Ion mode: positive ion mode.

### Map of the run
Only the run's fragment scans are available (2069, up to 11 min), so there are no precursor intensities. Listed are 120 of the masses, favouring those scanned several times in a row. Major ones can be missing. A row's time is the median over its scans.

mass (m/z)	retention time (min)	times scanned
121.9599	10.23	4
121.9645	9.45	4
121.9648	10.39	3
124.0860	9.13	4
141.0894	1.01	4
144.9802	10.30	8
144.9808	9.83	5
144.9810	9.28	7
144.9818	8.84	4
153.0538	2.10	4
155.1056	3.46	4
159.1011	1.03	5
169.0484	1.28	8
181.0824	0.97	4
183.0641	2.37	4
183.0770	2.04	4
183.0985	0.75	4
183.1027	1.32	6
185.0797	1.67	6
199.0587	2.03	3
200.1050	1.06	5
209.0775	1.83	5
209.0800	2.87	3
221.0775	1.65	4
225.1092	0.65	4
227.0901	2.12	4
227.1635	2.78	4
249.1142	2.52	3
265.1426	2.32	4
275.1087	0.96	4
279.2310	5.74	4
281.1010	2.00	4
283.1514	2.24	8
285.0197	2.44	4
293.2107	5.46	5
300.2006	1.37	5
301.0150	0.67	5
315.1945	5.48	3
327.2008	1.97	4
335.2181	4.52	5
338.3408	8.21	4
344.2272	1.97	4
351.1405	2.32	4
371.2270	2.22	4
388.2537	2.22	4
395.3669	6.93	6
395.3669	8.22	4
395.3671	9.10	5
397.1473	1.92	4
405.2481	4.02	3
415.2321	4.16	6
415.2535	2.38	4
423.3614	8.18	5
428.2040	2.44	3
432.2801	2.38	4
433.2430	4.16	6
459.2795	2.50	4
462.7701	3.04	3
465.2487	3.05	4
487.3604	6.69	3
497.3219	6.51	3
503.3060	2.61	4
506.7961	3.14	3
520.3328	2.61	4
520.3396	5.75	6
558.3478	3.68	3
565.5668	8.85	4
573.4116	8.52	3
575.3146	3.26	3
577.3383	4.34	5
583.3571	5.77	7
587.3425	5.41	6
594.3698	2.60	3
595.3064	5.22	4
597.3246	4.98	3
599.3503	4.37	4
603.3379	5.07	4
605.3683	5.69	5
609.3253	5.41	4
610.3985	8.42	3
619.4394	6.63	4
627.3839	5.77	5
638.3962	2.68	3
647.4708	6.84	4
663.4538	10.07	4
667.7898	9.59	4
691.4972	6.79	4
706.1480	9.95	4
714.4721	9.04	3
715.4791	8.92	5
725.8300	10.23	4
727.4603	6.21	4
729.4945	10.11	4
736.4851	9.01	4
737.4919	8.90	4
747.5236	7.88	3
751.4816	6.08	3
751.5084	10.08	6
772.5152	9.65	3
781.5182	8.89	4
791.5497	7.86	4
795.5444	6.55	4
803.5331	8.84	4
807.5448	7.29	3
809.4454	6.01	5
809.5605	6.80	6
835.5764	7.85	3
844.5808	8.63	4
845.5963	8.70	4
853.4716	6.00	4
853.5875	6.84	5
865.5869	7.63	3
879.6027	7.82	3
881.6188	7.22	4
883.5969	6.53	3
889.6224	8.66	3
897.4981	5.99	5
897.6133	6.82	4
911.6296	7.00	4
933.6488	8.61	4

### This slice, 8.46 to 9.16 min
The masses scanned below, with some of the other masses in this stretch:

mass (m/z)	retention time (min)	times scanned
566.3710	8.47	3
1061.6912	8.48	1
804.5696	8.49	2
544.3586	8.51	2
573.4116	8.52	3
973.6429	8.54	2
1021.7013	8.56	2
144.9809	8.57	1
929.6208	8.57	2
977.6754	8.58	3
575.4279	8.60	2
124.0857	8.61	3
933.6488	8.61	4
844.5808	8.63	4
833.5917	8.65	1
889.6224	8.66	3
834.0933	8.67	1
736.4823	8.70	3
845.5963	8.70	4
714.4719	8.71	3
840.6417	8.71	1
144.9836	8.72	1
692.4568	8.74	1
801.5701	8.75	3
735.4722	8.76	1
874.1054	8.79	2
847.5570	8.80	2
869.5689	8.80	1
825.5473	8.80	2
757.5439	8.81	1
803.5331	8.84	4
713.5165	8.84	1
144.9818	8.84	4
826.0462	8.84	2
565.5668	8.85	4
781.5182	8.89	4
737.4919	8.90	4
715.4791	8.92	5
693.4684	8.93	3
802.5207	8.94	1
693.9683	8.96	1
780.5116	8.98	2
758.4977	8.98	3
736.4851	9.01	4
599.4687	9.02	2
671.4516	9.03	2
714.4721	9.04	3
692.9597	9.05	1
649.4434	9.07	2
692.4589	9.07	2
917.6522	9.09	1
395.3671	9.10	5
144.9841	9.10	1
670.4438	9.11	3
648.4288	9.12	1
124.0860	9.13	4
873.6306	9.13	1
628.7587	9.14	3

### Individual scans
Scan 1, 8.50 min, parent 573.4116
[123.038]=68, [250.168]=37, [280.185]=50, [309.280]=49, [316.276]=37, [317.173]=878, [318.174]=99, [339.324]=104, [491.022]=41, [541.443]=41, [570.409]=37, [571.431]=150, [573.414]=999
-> Tentative composition C33H58NaO6+.
Assigned peaks:
- 573.414 precursor
- 339.324 C22H43O2+
- 317.173 C17H26NaO4+

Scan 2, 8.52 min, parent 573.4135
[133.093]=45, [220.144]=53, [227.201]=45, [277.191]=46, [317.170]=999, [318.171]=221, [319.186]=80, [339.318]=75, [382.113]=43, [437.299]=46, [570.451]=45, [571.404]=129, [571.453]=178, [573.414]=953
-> Tentative composition C33H58NaO6+. A better scan would help confirm this.

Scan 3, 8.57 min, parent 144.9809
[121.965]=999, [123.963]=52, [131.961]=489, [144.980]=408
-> Likely inorganic or metal-containing ion.

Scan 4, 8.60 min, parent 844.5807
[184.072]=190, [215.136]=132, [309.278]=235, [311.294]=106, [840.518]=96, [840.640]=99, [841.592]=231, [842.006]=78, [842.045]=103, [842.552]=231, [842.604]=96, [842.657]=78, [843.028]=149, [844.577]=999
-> Tentative composition C47H84NNaO8P+. Another ion of the same compound would help confirm this.

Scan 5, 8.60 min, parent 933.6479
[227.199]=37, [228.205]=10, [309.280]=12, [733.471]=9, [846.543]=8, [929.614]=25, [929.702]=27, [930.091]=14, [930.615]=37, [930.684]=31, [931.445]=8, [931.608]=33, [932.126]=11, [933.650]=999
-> Tentative composition C48H94NaO15+. Another ion of the same compound would help confirm this.

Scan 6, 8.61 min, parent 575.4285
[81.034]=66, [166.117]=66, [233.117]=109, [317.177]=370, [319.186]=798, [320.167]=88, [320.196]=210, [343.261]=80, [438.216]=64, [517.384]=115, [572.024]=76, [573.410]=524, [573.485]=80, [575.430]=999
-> Tentative composition C35H59O6+. A better scan would help confirm this.

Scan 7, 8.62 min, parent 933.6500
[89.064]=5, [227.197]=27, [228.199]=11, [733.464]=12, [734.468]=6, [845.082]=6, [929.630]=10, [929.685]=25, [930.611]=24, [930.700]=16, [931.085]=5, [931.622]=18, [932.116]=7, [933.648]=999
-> Tentative composition C48H94NaO15+. Another ion of the same compound would help confirm this.

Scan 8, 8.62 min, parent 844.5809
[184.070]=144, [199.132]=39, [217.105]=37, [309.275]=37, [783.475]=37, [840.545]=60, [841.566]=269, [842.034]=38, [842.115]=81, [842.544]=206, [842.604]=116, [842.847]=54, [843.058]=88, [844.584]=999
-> Tentative composition C47H84NNaO8P+. Another ion of the same compound would help confirm this.

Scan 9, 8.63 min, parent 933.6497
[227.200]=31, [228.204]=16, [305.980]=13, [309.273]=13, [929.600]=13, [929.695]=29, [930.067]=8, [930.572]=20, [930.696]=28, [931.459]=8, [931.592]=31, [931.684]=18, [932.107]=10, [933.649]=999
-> Tentative composition C48H94NaO15+. Another ion of the same compound would help confirm this.

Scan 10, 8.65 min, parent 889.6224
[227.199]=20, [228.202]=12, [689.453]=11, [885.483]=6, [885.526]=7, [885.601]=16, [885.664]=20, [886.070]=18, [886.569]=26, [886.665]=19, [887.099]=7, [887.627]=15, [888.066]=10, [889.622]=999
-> Tentative composition C46H90NaO14+. A better scan would help confirm this.

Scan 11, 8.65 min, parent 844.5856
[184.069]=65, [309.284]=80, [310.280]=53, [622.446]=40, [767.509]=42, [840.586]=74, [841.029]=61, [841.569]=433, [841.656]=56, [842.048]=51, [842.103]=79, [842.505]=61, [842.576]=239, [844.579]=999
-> Tentative composition C47H84NNaO8P+. Another ion of the same compound would help confirm this.

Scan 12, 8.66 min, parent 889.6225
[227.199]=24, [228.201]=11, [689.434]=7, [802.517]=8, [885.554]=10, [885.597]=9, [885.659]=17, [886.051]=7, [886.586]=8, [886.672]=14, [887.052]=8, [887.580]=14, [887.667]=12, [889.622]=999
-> Tentative composition C46H90NaO14+. A better scan would help confirm this.

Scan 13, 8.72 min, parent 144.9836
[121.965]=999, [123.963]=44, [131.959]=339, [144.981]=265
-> Tentative composition C5H2N2NaS+. A better scan would help confirm this. Much of the strong signal is not assigned to this ion.

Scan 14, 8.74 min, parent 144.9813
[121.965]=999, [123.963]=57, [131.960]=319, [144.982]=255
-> Likely inorganic or metal-containing ion.

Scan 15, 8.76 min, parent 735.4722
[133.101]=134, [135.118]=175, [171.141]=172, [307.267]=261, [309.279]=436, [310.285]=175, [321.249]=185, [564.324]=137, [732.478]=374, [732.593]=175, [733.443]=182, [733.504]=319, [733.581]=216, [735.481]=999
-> Fragments with one fitting formula: 133.101 C10H13+.

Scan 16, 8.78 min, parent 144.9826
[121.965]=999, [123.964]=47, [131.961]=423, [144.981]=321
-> Likely inorganic or metal-containing ion.

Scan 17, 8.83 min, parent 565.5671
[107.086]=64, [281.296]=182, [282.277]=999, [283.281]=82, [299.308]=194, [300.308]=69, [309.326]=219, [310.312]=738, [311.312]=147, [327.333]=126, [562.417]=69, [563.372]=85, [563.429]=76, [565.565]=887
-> Ion formula C36H73N2O2+; adduct and structure open. A better scan would help confirm this.

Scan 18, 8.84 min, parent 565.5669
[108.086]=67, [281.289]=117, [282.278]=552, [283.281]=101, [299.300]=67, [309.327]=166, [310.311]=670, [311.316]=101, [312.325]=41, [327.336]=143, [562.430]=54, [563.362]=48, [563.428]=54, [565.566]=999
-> Ion formula C36H73N2O2+; adduct and structure open. A better scan would help confirm this.

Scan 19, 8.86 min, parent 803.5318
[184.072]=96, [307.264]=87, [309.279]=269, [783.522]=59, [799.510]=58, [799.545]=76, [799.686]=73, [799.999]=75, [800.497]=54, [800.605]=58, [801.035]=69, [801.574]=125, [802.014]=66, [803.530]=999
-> Neutral losses: HF to 783.522.

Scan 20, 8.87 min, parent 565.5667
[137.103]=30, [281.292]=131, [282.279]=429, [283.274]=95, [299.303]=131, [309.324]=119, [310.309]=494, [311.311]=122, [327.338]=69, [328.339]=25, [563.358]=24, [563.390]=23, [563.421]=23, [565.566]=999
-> [M+H]+ of C36H72N2O2; a weak lead is N-[2-(hexadecanoylamino)ethyl]octadecanamide, CCCCCCCCCCCCCCCCCC(=O)NCCNC(=O)CCCCCCCCCCCCCCC or something close to it. A better scan would help confirm this.
Assigned peaks:
- 565.566 precursor
- 310.309 C20H40NO+
- 283.274 C17H35N2O+
- 282.279 C18H36NO+

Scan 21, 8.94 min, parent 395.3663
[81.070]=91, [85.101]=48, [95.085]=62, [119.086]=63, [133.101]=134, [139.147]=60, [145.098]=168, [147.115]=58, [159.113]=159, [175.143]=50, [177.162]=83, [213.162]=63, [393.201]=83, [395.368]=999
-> Tentative composition C29H47+.

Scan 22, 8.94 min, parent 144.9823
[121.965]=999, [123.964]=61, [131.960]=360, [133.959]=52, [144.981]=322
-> Likely inorganic or metal-containing ion.

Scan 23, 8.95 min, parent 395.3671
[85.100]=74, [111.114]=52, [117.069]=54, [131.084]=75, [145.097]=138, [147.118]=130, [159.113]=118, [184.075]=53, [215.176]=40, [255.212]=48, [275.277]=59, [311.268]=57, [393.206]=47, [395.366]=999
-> Fragments with one fitting formula: 145.097 C6H13N2O2+.

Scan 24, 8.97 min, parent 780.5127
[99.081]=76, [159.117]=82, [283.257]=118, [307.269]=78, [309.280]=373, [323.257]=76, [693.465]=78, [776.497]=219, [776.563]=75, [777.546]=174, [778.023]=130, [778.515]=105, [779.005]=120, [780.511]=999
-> Fragments with one fitting formula: 159.117 C12H15+, 99.081 C6H11O+.

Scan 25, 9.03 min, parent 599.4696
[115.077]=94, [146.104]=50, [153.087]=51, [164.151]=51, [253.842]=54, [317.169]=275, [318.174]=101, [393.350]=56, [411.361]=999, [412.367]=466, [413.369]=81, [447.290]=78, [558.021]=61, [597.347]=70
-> Ion formula C38H63O5+; adduct and structure open. A better scan would help confirm this.
Assigned peaks:
- 411.361 C29H47O+
- 393.350 C29H45+

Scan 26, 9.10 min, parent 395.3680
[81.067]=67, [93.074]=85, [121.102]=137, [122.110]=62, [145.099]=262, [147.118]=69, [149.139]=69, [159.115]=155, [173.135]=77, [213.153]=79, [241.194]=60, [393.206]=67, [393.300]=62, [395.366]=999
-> Ion formula C29H47+; adduct and structure open. A better scan would help confirm this.

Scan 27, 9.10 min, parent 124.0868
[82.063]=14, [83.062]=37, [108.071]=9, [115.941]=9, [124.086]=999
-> Tentative composition C6H10N3+.

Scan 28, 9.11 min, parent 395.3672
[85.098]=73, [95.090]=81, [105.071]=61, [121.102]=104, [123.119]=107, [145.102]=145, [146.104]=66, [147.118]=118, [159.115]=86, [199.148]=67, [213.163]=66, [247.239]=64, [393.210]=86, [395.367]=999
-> Ion formula C29H47+; adduct and structure open.

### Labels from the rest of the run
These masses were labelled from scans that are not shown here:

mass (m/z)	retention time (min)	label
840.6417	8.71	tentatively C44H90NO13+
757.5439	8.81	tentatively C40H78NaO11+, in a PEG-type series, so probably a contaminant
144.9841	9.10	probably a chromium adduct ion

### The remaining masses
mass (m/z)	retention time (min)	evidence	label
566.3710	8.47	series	probably a PEG-type polymer or detergent, in a series 44.026 Da apart in neutral mass
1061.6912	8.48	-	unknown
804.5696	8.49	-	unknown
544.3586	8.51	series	probably a PEG-type polymer or detergent, in a series 44.026 Da apart in neutral mass
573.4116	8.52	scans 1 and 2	tentatively C33H58NaO6+
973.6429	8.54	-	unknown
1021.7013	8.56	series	probably a PEG-type polymer or detergent, in a series 44.026 Da apart in neutral mass
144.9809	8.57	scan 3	probably an inorganic or metal-containing ion
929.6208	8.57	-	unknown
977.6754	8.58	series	probably a PEG-type polymer or detergent, in a series 44.026 Da apart in neutral mass
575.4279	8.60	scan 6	tentatively C35H59O6+
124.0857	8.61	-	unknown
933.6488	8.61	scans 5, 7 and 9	tentatively C48H94NaO15+, in a PEG-type series, so probably a contaminant
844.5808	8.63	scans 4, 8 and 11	tentatively C47H84NNaO8P+
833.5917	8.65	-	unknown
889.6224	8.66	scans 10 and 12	tentatively C46H90NaO14+, in a PEG-type series, so probably a contaminant
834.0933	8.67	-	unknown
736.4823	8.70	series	probably a PEG-type polymer or detergent, in a series 44.026 Da apart in neutral mass
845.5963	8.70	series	probably a PEG-type polymer or detergent, in a series 44.026 Da apart in neutral mass
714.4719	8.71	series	probably a PEG-type polymer or detergent, in a series 44.026 Da apart in neutral mass
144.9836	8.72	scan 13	tentatively C5H2N2NaS+ (the spectrum may be mixed)
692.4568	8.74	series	probably a PEG-type polymer or detergent, in a series 44.026 Da apart in neutral mass
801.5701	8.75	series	probably a PEG-type polymer or detergent, in a series 44.026 Da apart in neutral mass
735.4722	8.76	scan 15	unknown
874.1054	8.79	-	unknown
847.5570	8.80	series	probably a PEG-type polymer or detergent, in a series 44.026 Da apart in neutral mass
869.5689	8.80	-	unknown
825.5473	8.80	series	probably a PEG-type polymer or detergent, in a series 44.026 Da apart in neutral mass
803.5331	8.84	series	probably a PEG-type polymer or detergent, in a series 44.026 Da apart in neutral mass
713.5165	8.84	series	probably a PEG-type polymer or detergent, in a series 44.026 Da apart in neutral mass
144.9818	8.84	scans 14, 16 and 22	probably an inorganic or metal-containing ion
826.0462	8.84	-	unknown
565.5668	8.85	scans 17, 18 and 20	tentatively N-[2-(hexadecanoylamino)ethyl]octadecanamide or an isomer, C36H72N2O2 [M+H]+, usually a lab contaminant
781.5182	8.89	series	probably a PEG-type polymer or detergent, in a series 44.026 Da apart in neutral mass
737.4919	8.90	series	probably a PEG-type polymer or detergent, in a series 44.026 Da apart in neutral mass
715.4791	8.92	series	probably a PEG-type polymer or detergent, in a series 44.026 Da apart in neutral mass
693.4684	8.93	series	probably a PEG-type polymer or detergent, in a series 44.026 Da apart in neutral mass
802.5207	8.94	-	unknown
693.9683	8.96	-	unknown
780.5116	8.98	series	probably a PEG-type polymer or detergent, in a series 44.026 Da apart in neutral mass
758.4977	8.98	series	probably a PEG-type polymer or detergent, in a series 44.026 Da apart in neutral mass
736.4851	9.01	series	probably a PEG-type polymer or detergent, in a series 44.026 Da apart in neutral mass
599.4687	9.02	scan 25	probably C38H63O5+
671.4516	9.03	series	probably a PEG-type polymer or detergent, in a series 44.026 Da apart in neutral mass
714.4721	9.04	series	probably a PEG-type polymer or detergent, in a series 44.026 Da apart in neutral mass
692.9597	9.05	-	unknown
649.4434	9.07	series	probably a PEG-type polymer or detergent, in a series 44.026 Da apart in neutral mass
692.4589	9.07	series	probably a PEG-type polymer or detergent, in a series 44.026 Da apart in neutral mass
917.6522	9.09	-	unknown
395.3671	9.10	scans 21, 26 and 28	tentatively C29H47+
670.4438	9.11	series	probably a PEG-type polymer or detergent, in a series 44.026 Da apart in neutral mass
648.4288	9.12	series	probably a PEG-type polymer or detergent, in a series 44.026 Da apart in neutral mass
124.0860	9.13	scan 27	tentatively C6H10N3+
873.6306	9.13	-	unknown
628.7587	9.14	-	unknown